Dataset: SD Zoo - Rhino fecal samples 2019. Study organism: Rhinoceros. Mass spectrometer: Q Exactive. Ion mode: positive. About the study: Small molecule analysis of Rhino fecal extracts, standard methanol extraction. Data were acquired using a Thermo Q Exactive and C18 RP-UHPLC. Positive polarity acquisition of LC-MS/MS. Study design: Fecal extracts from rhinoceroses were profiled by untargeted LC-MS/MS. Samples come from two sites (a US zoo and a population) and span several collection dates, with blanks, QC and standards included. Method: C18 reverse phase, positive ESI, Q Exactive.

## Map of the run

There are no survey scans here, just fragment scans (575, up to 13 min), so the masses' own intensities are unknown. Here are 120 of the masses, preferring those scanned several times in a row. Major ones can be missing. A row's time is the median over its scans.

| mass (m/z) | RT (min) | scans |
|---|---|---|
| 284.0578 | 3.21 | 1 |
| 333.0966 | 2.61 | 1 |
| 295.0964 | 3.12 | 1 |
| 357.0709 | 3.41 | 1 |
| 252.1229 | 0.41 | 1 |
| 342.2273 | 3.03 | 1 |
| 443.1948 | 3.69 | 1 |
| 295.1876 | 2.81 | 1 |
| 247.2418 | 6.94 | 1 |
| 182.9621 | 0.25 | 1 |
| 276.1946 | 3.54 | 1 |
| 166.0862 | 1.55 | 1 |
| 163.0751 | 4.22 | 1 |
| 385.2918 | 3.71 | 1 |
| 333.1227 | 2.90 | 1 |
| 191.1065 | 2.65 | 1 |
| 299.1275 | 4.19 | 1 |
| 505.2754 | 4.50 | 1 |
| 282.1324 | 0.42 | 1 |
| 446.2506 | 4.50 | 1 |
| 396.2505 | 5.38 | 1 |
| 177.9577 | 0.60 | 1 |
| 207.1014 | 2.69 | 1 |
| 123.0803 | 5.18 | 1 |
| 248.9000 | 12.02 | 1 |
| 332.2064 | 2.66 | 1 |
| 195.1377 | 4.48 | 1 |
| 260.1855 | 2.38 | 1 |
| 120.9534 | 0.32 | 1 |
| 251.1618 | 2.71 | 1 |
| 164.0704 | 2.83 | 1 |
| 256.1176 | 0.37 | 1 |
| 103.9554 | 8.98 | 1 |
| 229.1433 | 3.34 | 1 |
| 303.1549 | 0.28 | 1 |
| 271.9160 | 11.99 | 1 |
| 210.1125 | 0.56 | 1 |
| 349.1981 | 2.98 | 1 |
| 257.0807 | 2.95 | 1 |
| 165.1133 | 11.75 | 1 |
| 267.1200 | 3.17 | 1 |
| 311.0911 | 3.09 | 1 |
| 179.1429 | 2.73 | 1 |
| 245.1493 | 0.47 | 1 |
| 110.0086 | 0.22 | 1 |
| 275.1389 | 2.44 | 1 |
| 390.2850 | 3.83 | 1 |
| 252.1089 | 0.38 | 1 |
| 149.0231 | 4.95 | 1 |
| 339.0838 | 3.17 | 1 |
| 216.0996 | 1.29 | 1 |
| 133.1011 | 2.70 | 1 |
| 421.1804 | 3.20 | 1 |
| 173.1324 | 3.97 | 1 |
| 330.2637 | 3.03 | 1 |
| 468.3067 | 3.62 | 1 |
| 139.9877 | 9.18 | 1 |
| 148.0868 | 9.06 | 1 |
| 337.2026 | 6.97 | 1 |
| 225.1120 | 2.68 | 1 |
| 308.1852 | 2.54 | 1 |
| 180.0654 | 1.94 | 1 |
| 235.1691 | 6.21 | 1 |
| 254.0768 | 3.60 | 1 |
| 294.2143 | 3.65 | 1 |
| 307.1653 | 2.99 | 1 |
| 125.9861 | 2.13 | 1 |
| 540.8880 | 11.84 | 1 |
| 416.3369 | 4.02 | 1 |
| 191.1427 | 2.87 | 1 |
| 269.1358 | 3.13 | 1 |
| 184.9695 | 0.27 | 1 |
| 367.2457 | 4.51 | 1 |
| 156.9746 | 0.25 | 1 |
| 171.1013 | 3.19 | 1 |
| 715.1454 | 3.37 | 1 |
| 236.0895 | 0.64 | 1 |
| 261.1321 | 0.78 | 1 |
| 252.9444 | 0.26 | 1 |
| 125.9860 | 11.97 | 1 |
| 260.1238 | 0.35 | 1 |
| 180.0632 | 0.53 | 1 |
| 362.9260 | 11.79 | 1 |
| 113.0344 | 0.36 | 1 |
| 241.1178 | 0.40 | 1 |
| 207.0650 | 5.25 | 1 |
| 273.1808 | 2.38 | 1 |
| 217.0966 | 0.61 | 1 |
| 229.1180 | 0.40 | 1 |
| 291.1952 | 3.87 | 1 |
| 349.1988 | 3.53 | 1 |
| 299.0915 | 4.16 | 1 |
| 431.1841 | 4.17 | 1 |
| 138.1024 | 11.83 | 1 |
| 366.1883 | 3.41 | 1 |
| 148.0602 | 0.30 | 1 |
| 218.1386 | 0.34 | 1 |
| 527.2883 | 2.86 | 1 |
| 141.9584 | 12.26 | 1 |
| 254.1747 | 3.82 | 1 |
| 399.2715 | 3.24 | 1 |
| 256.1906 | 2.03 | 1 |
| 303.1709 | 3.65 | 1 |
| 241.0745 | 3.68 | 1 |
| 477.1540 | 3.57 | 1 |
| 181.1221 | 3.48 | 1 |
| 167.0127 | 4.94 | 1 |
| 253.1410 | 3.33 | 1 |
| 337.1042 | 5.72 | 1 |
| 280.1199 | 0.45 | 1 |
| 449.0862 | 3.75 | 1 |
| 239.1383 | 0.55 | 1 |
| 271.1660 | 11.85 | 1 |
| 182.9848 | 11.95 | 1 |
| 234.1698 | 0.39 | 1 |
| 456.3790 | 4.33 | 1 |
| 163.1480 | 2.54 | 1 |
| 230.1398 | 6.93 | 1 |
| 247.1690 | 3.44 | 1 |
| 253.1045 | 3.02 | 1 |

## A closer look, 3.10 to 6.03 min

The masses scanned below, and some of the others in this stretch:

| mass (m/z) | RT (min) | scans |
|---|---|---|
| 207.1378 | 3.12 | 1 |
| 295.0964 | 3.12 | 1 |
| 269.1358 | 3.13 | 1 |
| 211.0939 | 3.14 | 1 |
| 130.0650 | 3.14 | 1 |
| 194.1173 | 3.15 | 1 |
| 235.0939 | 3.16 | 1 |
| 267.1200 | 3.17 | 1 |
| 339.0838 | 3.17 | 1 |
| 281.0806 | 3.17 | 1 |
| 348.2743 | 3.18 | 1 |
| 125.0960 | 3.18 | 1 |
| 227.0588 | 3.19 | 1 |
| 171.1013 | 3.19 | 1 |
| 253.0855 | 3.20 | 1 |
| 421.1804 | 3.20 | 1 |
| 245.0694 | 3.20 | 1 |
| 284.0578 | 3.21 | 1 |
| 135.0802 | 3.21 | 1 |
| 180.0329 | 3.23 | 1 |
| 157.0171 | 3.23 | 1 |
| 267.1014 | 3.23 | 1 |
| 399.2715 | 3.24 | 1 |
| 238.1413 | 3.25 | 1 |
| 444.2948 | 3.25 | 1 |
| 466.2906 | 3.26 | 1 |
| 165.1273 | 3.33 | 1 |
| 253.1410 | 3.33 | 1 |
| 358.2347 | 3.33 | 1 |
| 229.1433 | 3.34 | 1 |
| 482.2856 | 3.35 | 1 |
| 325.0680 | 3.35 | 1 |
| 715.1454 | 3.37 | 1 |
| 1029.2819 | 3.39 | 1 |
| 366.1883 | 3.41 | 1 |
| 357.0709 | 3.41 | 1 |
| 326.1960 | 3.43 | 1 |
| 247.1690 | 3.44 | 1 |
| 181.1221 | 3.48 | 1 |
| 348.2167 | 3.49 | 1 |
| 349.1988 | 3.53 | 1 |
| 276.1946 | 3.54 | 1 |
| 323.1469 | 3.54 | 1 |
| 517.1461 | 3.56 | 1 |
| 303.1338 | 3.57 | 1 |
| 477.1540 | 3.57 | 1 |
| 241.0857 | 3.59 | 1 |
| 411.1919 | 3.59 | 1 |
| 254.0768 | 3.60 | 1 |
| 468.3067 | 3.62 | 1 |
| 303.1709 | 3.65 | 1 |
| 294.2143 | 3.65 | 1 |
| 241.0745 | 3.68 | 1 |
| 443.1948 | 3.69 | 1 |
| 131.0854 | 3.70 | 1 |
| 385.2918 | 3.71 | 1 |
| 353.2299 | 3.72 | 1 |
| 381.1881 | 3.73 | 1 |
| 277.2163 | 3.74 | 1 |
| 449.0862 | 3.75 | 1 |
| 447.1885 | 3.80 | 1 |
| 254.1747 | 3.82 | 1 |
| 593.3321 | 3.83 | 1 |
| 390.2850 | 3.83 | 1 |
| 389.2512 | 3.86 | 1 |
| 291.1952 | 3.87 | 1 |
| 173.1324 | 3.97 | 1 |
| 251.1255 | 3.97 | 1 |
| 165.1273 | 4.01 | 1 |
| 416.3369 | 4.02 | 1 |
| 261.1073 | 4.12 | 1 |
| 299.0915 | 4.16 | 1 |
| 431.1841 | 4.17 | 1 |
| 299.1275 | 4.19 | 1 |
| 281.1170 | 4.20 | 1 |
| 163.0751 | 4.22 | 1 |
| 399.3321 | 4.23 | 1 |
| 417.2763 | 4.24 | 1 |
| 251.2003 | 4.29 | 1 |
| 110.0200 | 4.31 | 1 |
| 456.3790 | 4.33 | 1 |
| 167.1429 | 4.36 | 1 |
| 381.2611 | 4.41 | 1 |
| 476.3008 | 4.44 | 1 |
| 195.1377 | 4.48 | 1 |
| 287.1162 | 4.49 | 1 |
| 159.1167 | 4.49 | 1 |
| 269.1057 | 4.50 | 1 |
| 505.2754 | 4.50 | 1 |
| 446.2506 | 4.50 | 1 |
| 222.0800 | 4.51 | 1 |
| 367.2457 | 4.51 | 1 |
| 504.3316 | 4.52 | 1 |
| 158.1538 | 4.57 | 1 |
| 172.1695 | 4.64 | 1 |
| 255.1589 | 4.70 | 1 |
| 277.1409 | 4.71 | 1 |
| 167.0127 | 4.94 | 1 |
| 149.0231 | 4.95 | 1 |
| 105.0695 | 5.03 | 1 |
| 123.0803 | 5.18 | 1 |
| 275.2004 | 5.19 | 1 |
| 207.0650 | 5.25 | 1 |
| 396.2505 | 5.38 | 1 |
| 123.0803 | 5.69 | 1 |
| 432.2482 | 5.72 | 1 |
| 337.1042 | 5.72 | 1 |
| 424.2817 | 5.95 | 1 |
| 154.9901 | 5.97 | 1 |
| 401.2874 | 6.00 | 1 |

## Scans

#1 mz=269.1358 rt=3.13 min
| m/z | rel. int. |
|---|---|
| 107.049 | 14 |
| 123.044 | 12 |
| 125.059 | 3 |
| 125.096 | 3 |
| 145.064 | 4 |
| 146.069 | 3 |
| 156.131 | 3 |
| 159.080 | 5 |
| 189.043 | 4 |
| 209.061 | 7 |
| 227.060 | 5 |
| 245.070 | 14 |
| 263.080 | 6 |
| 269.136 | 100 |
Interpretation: Tentative composition C12H22NaO5+. Another ion of the same compound would help confirm this.

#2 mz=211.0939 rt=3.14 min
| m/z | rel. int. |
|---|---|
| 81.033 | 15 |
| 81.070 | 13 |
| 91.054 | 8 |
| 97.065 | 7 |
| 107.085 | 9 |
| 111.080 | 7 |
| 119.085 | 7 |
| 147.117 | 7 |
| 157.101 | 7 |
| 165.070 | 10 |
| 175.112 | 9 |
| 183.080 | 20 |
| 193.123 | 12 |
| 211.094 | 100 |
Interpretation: C9H16NaO4+; most likely C9H16O4 as [M+Na]+. No structure assigned. (p = 0.78).
Peaks: 211.094 C9H16NaO4+ precursor; 119.085 C9H11+; 111.080 C7H11O+; 107.085 C8H11+; 97.065 C6H9O+; 91.054 C7H7+; 81.070 C6H9+; 81.033 C5H5O+
Structure candidates for C9H16O4 [M+Na]+, most likely first: Azelaic acid, O=C(O)CCCCCCCC(=O)O: 22%; Suberic acid monomethyl ester, COC(=O)CCCCCCC(=O)O: 4%; not listed: 74%

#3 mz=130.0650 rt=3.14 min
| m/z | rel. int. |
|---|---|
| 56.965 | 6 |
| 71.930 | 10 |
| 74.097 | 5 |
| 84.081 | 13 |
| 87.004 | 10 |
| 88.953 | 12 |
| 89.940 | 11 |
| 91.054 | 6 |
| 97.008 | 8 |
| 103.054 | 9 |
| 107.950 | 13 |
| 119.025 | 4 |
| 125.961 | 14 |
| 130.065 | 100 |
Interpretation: Tentative composition C9H8N+.

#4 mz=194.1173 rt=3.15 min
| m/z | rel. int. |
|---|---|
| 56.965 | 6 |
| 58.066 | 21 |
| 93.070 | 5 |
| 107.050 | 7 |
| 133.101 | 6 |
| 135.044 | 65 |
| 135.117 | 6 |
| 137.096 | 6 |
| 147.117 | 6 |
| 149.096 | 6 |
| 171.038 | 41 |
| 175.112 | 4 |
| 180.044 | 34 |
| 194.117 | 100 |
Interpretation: C11H16NO2+; most likely C11H15NO2 as [M+H]+. No structure assigned. (p = 0.81).
Peaks: 194.117 C11H16NO2+ precursor; 149.096 C10H13O+; 137.096 C9H13O+; 135.117 C10H15+; 135.044 C8H7O2+; 133.101 C10H13+; 107.050 C7H7O+; 93.070 C7H9+; 58.066 C3H8N+

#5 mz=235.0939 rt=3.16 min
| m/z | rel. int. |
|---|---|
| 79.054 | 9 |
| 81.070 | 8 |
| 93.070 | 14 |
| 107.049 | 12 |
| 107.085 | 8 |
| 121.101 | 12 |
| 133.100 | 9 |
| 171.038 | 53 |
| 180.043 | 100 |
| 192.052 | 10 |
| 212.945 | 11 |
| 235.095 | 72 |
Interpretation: The ion is C11H16NaO4+. Another ion of the same compound would help confirm this. Much of the strong signal is not assigned to this ion.

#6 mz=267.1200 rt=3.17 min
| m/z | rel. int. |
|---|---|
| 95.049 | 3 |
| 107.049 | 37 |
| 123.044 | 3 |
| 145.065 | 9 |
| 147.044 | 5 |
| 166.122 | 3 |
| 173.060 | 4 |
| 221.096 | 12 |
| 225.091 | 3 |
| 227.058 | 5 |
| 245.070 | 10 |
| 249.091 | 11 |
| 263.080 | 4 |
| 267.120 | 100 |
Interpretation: Small ions: 95.049 C6H7O+. No confident formula. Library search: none.

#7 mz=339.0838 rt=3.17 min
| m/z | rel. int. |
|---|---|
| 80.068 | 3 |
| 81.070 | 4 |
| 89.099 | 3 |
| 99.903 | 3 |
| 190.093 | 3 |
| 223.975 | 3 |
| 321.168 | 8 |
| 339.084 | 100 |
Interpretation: Tentative composition C17H16NaO6+. A better scan would help confirm this.

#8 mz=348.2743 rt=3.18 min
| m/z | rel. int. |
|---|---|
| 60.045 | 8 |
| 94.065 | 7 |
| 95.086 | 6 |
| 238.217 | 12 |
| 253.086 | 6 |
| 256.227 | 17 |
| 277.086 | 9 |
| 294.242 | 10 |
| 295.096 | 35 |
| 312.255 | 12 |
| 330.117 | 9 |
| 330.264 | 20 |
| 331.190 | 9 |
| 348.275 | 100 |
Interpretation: C18H38NO5+; most likely C18H37NO5 as [M+H]+. No structure assigned.

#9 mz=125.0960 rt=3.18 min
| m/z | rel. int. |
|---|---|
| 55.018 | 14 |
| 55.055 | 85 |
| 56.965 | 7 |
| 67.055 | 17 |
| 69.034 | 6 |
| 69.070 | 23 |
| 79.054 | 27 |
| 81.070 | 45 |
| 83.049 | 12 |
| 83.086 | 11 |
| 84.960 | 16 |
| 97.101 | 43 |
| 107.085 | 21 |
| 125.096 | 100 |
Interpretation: C8H13O+; most likely C8H12O as [M+H]+. No structure assigned. (p = 0.79).
Peaks: 125.096 C8H13O+ precursor; 107.085 C8H11+; 97.101 C7H13+; 83.086 C6H11+; 83.049 C5H7O+; 81.070 C6H9+; 79.054 C6H7+; 69.070 C5H9+; 69.034 C4H5O+; 67.055 C5H7+; 55.055 C4H7+; 55.018 C3H3O+

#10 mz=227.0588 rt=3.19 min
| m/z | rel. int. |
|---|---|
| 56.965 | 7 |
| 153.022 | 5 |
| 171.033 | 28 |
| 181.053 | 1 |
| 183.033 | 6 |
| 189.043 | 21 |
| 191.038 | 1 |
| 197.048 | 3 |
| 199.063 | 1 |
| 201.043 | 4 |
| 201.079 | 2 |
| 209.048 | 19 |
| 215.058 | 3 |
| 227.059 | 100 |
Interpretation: Likely metal adduct ion. (p = 0.97)

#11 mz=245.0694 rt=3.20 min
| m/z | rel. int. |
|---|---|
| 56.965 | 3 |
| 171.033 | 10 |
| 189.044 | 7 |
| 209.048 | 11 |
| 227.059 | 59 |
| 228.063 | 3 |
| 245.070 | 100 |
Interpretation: Likely metal adduct ion. (p = 0.92)

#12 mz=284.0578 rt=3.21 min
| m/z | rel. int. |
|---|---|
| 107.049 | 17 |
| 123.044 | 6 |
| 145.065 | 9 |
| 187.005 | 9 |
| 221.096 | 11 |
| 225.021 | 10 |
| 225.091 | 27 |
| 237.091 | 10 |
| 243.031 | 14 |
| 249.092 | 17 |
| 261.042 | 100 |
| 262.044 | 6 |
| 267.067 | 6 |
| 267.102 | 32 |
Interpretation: Small ions: 123.044 C7H7O2+, 107.049 C7H7O+. No confident formula. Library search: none.

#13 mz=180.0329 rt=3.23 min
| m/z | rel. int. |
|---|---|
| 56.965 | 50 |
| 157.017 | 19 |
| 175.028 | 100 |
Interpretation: Reads as calcium adduct ion (CaC7H10NO2+). (p = 0.60)

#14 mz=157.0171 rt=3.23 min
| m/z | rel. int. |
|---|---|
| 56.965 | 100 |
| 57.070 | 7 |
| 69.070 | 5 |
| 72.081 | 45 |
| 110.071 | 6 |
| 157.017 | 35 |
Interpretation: Likely inorganic or metal-containing ion. A better scan would help confirm this. (p = 0.78)

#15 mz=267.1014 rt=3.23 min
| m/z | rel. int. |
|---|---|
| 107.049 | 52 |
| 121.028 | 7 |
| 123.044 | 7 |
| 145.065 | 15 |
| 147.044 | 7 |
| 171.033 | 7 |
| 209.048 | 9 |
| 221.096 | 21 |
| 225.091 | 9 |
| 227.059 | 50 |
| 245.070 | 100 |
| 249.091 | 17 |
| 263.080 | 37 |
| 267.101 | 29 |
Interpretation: The ion is C17H15O3+. Much of the strong signal is not assigned to this ion.

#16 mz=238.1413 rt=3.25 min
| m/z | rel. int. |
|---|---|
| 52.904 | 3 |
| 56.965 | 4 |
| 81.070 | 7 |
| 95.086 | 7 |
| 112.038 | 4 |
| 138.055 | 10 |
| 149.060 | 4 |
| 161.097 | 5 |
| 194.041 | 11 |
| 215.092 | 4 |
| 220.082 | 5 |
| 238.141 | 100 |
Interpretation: Tentative composition C11H21NNaO3+. Another ion of the same compound would help confirm this.

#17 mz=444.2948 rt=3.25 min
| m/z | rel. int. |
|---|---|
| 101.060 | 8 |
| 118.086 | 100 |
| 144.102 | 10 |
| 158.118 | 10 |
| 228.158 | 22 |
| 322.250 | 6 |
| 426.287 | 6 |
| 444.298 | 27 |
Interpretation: Small ions: 144.102 C7H14NO2+, 118.086 C5H12NO2+, 101.060 C5H9O2+. No confident formula. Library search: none.

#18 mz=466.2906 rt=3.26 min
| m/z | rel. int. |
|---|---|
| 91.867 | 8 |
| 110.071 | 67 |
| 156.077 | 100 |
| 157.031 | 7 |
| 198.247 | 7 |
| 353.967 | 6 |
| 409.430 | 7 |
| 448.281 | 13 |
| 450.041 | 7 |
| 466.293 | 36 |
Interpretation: C24H40N3O6+; most likely C24H39N3O6 as [M+H]+. No structure assigned. (p = 0.78). Class: Carboxylic acids and derivatives.
Peaks: 466.293 C24H40N3O6+ precursor; 448.281 C24H38N3O5+; 156.077 C6H10N3O2+; 110.071 C5H8N3+

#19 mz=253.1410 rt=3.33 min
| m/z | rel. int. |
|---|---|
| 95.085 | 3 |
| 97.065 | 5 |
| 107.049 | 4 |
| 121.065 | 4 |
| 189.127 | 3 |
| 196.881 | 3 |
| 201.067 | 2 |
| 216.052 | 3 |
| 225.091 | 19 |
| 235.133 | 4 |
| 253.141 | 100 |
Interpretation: Small ions: 97.065 C6H9O+, 95.085 C7H11+. No confident formula. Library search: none.

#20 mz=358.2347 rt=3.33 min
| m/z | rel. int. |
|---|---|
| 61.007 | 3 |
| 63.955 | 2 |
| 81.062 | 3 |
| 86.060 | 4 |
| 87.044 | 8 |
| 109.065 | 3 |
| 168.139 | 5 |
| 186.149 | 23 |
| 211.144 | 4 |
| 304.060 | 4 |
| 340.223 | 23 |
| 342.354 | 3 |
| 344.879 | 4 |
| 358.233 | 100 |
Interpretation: Tentative composition C17H32N3O5+. A better scan would help confirm this. (p = 0.72).
Peaks: 358.233 C17H32N3O5+ precursor; 340.223 C17H30N3O4+; 211.144 C11H19N2O2+; 186.149 C10H20NO2+; 168.139 C10H18NO+; 109.065 C7H9O+; 87.044 C4H7O2+; 86.060 C4H8NO+

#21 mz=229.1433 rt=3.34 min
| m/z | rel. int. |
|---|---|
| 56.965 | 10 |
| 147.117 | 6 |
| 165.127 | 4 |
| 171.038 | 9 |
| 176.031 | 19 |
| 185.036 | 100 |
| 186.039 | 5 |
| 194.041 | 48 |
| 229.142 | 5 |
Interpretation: Tentative composition C12H21O4+. Another ion of the same compound would help confirm this. Much of the strong signal is not assigned to this ion.

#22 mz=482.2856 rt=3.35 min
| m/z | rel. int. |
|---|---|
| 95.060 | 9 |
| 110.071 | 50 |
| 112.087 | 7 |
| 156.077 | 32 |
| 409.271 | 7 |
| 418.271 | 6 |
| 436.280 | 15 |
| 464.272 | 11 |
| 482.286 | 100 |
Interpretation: C24H40N3O7+; most likely C24H39N3O7 as [M+H]+. No structure assigned. (p = 0.89). Class: Carboxylic acids and derivatives.
Peaks: 482.286 C24H40N3O7+ precursor; 436.280 C23H38N3O5+; 418.271 C23H36N3O4+; 156.077 C6H10N3O2+; 112.087 C5H10N3+; 110.071 C5H8N3+; 95.060 C5H7N2+

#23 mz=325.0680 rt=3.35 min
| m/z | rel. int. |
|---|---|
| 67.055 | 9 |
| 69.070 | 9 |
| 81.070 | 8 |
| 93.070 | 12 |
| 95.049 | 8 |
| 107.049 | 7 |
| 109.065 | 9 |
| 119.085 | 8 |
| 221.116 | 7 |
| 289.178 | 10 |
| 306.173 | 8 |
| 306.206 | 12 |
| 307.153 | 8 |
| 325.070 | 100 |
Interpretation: Tentative composition C16H14NaO6+. (p = 0.59).
Peaks: 325.070 C16H14NaO6+ precursor; 119.085 C9H11+; 109.065 C7H9O+; 107.049 C7H7O+; 95.049 C6H7O+; 93.070 C7H9+; 81.070 C6H9+; 69.070 C5H9+; 67.055 C5H7+

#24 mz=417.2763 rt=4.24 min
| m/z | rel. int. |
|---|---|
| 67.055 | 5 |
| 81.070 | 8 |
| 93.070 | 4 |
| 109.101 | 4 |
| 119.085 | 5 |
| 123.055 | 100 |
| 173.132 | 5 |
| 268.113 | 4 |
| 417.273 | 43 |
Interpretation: Small ions: 173.132 C13H17+, 123.055 C6H7N2O+, 119.085 C9H11+, 81.070 C6H9+. No confident formula. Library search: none.

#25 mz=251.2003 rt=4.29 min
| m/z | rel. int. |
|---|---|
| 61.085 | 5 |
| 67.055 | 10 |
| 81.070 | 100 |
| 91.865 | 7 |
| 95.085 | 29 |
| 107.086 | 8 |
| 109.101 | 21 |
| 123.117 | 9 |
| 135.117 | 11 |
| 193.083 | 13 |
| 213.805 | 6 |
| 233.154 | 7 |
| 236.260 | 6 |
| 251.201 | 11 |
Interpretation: C16H27O2+; most likely C16H26O2 as [M+H]+. No structure assigned. (p = 0.71).
Peaks: 251.201 C16H27O2+ precursor; 135.117 C10H15+; 123.117 C9H15+; 109.101 C8H13+; 107.086 C8H11+; 95.085 C7H11+; 81.070 C6H9+; 67.055 C5H7+

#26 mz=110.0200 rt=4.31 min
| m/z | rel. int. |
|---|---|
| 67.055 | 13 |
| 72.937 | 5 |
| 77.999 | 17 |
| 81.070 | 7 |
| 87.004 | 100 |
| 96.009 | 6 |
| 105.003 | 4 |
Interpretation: No confident formula. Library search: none.

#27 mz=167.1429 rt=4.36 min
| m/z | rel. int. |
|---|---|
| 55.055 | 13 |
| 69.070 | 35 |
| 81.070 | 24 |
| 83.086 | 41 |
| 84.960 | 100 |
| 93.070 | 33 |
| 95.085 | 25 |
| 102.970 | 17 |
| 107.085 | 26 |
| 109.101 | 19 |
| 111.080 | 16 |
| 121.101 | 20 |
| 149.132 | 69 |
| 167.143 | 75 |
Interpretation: The ion is C11H19O+. (p = 1.00).
Peaks: 167.143 C11H19O+ precursor; 149.132 C11H17+; 121.101 C9H13+; 111.080 C7H11O+; 109.101 C8H13+; 107.085 C8H11+; 95.085 C7H11+; 93.070 C7H9+; 83.086 C6H11+; 81.070 C6H9+; 69.070 C5H9+; 55.055 C4H7+

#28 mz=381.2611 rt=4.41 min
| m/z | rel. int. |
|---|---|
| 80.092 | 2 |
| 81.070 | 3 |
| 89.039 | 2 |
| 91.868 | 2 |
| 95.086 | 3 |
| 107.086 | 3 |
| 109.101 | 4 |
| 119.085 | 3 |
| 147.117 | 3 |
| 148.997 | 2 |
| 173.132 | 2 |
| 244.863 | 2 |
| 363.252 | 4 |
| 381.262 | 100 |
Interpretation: Tentative composition C20H38NaO5+. A better scan would help confirm this. (p = 0.79).
Peaks: 381.262 C20H38NaO5+ precursor; 173.132 C13H17+; 147.117 C11H15+; 119.085 C9H11+; 109.101 C8H13+; 107.086 C8H11+; 95.086 C7H11+; 89.039 C7H5+; 81.070 C6H9+

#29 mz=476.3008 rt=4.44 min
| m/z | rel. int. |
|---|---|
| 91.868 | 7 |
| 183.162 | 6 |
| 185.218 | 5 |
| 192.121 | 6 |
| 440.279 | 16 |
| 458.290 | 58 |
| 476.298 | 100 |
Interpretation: Tentative composition C27H42NO6+. (p = 0.68).
Peaks: 476.298 C27H42NO6+ precursor; 458.290 C27H40NO5+; 440.279 C27H38NO4+
Structure candidates, most likely first: Zygadenine, CC1CCC2N(C1)CC1C(C(O)C(O)C3(O)C1CC14OC5(O)C(O)CCC1(C)C5CCC34)C2(C)O as [M+H-H2O]+: 7%; CC1CCC2N(C1)CC1C(C(O)CC3(O)C1CC1C3C(=O)C(=O)C3CC(O)CCC31C)C2(C)O as [M+H]+ (in silico): 3%; not listed: 90%

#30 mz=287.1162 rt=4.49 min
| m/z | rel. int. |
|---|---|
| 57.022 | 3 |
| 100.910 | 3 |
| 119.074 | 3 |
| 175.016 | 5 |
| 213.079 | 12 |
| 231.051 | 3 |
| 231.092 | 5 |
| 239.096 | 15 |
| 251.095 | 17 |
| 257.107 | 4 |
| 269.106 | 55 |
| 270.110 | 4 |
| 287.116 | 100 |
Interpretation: Likely metal adduct ion. (p = 0.66)

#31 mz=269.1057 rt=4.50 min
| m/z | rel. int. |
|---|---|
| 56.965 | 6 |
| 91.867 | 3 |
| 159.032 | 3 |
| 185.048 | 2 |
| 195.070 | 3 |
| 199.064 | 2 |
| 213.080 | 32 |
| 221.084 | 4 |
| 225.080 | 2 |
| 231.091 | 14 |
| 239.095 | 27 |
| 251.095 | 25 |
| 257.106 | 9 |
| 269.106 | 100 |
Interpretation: Likely metal adduct ion. (p = 0.94)

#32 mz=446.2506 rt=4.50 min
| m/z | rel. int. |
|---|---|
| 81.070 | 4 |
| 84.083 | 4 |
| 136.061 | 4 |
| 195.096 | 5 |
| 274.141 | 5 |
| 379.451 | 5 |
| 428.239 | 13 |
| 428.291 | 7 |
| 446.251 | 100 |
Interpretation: Tentative composition C23H37NNaO6+.

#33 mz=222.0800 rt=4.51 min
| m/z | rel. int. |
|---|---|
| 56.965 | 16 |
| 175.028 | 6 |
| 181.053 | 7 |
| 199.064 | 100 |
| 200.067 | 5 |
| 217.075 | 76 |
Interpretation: Reads as calcium adduct ion (CaC10H16NO2+). (p = 0.53)

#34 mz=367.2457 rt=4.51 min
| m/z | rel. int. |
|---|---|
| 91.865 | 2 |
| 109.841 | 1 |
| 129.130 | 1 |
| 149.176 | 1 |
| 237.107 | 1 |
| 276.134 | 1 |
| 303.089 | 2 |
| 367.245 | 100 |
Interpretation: The ion is C19H36NaO5+. A better scan would help confirm this.

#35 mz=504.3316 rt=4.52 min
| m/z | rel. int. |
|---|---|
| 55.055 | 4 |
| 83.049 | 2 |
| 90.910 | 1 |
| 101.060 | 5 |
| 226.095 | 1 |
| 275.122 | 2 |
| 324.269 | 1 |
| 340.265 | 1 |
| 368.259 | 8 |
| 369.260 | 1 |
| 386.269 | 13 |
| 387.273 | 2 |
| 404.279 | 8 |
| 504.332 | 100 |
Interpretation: C29H46NO6+; most likely C29H45NO6 as [M+H]+. No structure assigned. (p = 0.75).
Peaks: 504.332 C29H46NO6+ precursor; 404.279 C24H38NO4+; 386.269 C24H36NO3+; 368.259 C24H34NO2+; 324.269 C23H34N+; 101.060 C5H9O2+; 83.049 C5H7O+; 55.055 C4H7+

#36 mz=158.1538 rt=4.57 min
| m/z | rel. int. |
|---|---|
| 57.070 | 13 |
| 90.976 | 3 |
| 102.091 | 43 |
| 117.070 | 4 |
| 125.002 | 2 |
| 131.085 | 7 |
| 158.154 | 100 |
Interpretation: C9H20NO+; most likely C9H19NO as [M+H]+. No structure assigned. A better scan would help confirm this. (p = 0.92).
Peaks: 158.154 C9H20NO+ precursor; 102.091 C5H12NO+; 57.070 C4H9+
Structure candidates for C9H19NO [M+H]+, most likely first: 3-methyl-N-(2-methylpropyl)butanamide, CC(C)CNC(=O)CC(C)C: 4%; N,N-dibutylformamide, CCCCN(C=O)CCCC: 4%; N-(2-methylpropyl)pentanamide, CCCCC(=O)NCC(C)C: 4%; not listed: 88%

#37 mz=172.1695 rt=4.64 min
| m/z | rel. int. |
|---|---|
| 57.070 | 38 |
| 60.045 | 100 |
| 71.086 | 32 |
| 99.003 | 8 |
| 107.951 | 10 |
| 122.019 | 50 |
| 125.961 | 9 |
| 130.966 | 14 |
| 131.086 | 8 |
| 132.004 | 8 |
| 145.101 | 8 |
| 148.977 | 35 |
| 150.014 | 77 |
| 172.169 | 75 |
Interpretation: C10H22NO+; most likely C10H21NO as [M+H]+. No structure assigned.

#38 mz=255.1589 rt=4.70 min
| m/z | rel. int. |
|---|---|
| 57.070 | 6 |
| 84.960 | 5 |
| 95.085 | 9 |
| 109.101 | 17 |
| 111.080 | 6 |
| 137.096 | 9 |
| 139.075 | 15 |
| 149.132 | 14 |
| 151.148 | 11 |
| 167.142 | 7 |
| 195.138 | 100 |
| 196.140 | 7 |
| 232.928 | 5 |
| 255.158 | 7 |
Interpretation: C14H23O4+; most likely C14H22O4 as [M+H]+. No structure assigned. (p = 0.89).
Peaks: 255.158 C14H23O4+ precursor; 195.138 C12H19O2+; 167.142 C11H19O+; 151.148 C11H19+; 149.132 C11H17+; 139.075 C8H11O2+; 137.096 C9H13O+; 111.080 C7H11O+; 109.101 C8H13+; 95.085 C7H11+; 57.070 C4H9+

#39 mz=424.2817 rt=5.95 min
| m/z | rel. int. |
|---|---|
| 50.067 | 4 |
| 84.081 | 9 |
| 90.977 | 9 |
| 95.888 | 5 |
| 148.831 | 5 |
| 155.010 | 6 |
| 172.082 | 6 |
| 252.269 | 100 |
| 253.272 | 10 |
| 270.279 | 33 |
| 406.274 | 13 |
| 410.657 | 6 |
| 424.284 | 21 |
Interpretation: C20H43NO6P+; most likely C20H42NO6P as [M+H]+. No structure assigned. (p = 0.88). Class: Glycerophospholipids.
Peaks: 424.284 C20H43NO6P+ precursor; 270.279 C17H36NO+; 252.269 C17H34N+; 155.010 C3H8O5P+; 84.081 C5H10N+

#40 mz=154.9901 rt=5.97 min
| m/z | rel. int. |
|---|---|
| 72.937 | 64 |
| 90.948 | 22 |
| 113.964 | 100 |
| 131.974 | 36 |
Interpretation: Likely inorganic or metal-containing ion. (p = 0.80)

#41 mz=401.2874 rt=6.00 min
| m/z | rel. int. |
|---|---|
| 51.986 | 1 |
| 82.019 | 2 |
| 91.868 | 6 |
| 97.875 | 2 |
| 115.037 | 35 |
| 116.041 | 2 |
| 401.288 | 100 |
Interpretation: C20H42NaO6+; most likely C20H42O6 as [M+Na]+. No structure assigned. A better scan would help confirm this. (p = 0.80).
Peaks: 401.288 C20H42NaO6+ precursor; 115.037 C3H8NaO3+

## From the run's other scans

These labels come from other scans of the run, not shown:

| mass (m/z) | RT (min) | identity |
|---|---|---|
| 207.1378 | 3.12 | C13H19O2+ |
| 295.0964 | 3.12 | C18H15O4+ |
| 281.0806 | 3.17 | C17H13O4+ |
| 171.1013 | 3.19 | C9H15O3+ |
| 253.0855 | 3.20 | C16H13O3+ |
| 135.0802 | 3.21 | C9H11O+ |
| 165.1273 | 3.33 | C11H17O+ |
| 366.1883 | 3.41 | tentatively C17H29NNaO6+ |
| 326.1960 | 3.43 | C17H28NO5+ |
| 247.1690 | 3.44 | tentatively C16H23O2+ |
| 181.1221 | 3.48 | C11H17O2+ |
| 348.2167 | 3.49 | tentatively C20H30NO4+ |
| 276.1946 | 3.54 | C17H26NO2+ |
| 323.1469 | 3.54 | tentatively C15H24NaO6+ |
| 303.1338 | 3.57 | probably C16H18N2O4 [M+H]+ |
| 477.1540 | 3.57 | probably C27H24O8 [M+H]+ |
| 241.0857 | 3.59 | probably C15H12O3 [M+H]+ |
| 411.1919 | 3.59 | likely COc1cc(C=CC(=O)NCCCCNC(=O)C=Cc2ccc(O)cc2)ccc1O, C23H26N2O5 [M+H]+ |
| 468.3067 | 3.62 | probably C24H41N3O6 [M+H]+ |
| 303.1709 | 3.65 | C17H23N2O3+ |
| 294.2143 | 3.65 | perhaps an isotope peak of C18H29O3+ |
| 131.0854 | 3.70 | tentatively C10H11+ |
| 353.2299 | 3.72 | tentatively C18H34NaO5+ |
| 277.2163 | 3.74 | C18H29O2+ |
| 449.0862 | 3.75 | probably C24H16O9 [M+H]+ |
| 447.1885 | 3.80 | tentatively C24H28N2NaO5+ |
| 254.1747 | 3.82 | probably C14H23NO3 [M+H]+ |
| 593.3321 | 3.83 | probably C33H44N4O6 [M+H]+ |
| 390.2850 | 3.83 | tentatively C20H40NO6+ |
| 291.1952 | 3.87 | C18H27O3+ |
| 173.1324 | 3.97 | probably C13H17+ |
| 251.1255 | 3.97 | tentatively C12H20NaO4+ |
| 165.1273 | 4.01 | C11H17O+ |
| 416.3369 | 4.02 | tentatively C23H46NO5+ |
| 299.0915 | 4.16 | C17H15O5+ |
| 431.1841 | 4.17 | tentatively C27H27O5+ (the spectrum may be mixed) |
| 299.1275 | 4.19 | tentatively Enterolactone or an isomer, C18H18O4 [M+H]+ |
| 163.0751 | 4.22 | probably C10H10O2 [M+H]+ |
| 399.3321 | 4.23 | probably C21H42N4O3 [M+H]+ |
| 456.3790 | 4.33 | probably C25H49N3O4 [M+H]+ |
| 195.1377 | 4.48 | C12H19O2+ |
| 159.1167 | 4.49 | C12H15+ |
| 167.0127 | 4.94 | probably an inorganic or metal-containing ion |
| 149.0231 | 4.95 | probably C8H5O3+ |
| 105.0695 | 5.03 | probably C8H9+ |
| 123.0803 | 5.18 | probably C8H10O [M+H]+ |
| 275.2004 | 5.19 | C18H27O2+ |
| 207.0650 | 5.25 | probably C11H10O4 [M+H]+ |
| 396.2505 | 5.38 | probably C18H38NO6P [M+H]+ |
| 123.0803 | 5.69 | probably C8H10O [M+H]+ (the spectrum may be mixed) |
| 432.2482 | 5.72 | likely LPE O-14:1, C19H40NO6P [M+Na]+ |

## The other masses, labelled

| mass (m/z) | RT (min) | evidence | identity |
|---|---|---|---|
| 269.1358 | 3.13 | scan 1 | tentatively C12H22NaO5+ |
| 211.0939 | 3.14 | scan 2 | probably C9H16O4 [M+Na]+ |
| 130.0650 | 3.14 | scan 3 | tentatively C9H8N+ |
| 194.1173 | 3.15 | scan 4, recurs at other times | probably C11H15NO2 [M+H]+ (perhaps background, or a peak's tail) |
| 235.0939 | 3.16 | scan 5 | probably C11H16NaO4+ (the spectrum may be mixed) |
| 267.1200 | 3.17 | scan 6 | not assigned |
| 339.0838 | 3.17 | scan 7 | tentatively C17H16NaO6+ |
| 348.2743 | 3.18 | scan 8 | probably C18H37NO5 [M+H]+ |
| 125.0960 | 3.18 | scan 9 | probably C8H12O [M+H]+ |
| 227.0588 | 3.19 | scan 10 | probably a metal adduct ion |
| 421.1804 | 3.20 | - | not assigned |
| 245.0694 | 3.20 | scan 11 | probably a metal adduct ion |
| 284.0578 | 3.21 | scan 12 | not assigned |
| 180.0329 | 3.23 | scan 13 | probably a calcium adduct ion |
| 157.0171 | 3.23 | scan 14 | probably an inorganic or metal-containing ion |
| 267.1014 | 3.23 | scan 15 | probably C17H15O3+ (the spectrum may be mixed) |
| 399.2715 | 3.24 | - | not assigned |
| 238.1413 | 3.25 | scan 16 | tentatively C11H21NNaO3+ |
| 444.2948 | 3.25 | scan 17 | not assigned |
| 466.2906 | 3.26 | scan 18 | probably C24H39N3O6 [M+H]+ |
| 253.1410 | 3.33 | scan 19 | not assigned |
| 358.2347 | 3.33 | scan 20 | tentatively C17H32N3O5+ |
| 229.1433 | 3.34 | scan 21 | tentatively C12H21O4+ (the spectrum may be mixed) |
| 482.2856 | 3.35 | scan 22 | probably C24H39N3O7 [M+H]+ |
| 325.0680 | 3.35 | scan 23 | tentatively C16H14NaO6+ |
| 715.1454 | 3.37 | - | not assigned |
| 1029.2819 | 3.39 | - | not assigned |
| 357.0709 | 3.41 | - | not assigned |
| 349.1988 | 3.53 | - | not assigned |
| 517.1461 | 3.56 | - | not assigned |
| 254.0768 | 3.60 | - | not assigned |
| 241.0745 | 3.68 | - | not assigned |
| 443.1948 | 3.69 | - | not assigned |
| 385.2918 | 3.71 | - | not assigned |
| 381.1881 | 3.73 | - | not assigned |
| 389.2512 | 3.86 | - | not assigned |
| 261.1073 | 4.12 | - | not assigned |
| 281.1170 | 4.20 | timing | probably [M+H-H2O]+ of the molecule that gives 299.1275 (tentatively Enterolactone or an isomer) |
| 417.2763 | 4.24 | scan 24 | not assigned |
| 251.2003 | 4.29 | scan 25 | probably C16H26O2 [M+H]+ |
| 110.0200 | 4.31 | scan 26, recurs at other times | not assigned (perhaps background, or a peak's tail) |
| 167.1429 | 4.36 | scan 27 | C11H19O+ |
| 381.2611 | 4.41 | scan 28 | tentatively C20H38NaO5+ |
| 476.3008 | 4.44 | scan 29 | tentatively C27H42NO6+ |
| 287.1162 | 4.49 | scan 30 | probably a metal adduct ion |
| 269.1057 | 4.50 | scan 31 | probably a metal adduct ion |
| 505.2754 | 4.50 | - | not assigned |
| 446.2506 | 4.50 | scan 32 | tentatively C23H37NNaO6+ |
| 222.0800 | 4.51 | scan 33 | probably a calcium adduct ion |
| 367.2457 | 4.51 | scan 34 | probably C19H36NaO5+ |
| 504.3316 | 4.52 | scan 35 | probably C29H45NO6 [M+H]+ |
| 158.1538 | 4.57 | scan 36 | probably C9H19NO [M+H]+ |
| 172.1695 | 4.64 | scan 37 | probably C10H21NO [M+H]+ |
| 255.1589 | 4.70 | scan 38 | probably C14H22O4 [M+H]+ |
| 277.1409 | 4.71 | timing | probably [M+Na]+ of the molecule that gives 255.1589 (C14H22O4) |
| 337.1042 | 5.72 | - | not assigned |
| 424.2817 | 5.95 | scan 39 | probably C20H42NO6P [M+H]+ |
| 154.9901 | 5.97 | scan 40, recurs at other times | probably an inorganic or metal-containing ion (perhaps background, or a peak's tail) |
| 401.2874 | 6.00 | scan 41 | probably C20H42O6 [M+Na]+ |

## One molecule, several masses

- At 4.19 min, 2 masses probably come from one molecule, tentatively Enterolactone or an isomer (C18H18O4): 299.1275 [M+H]+ and 281.1170 [M+H-H2O]+.
- At 4.70 min, 2 masses probably come from one molecule, C14H22O4: 255.1589 [M+H]+ and 277.1409 [M+Na]+.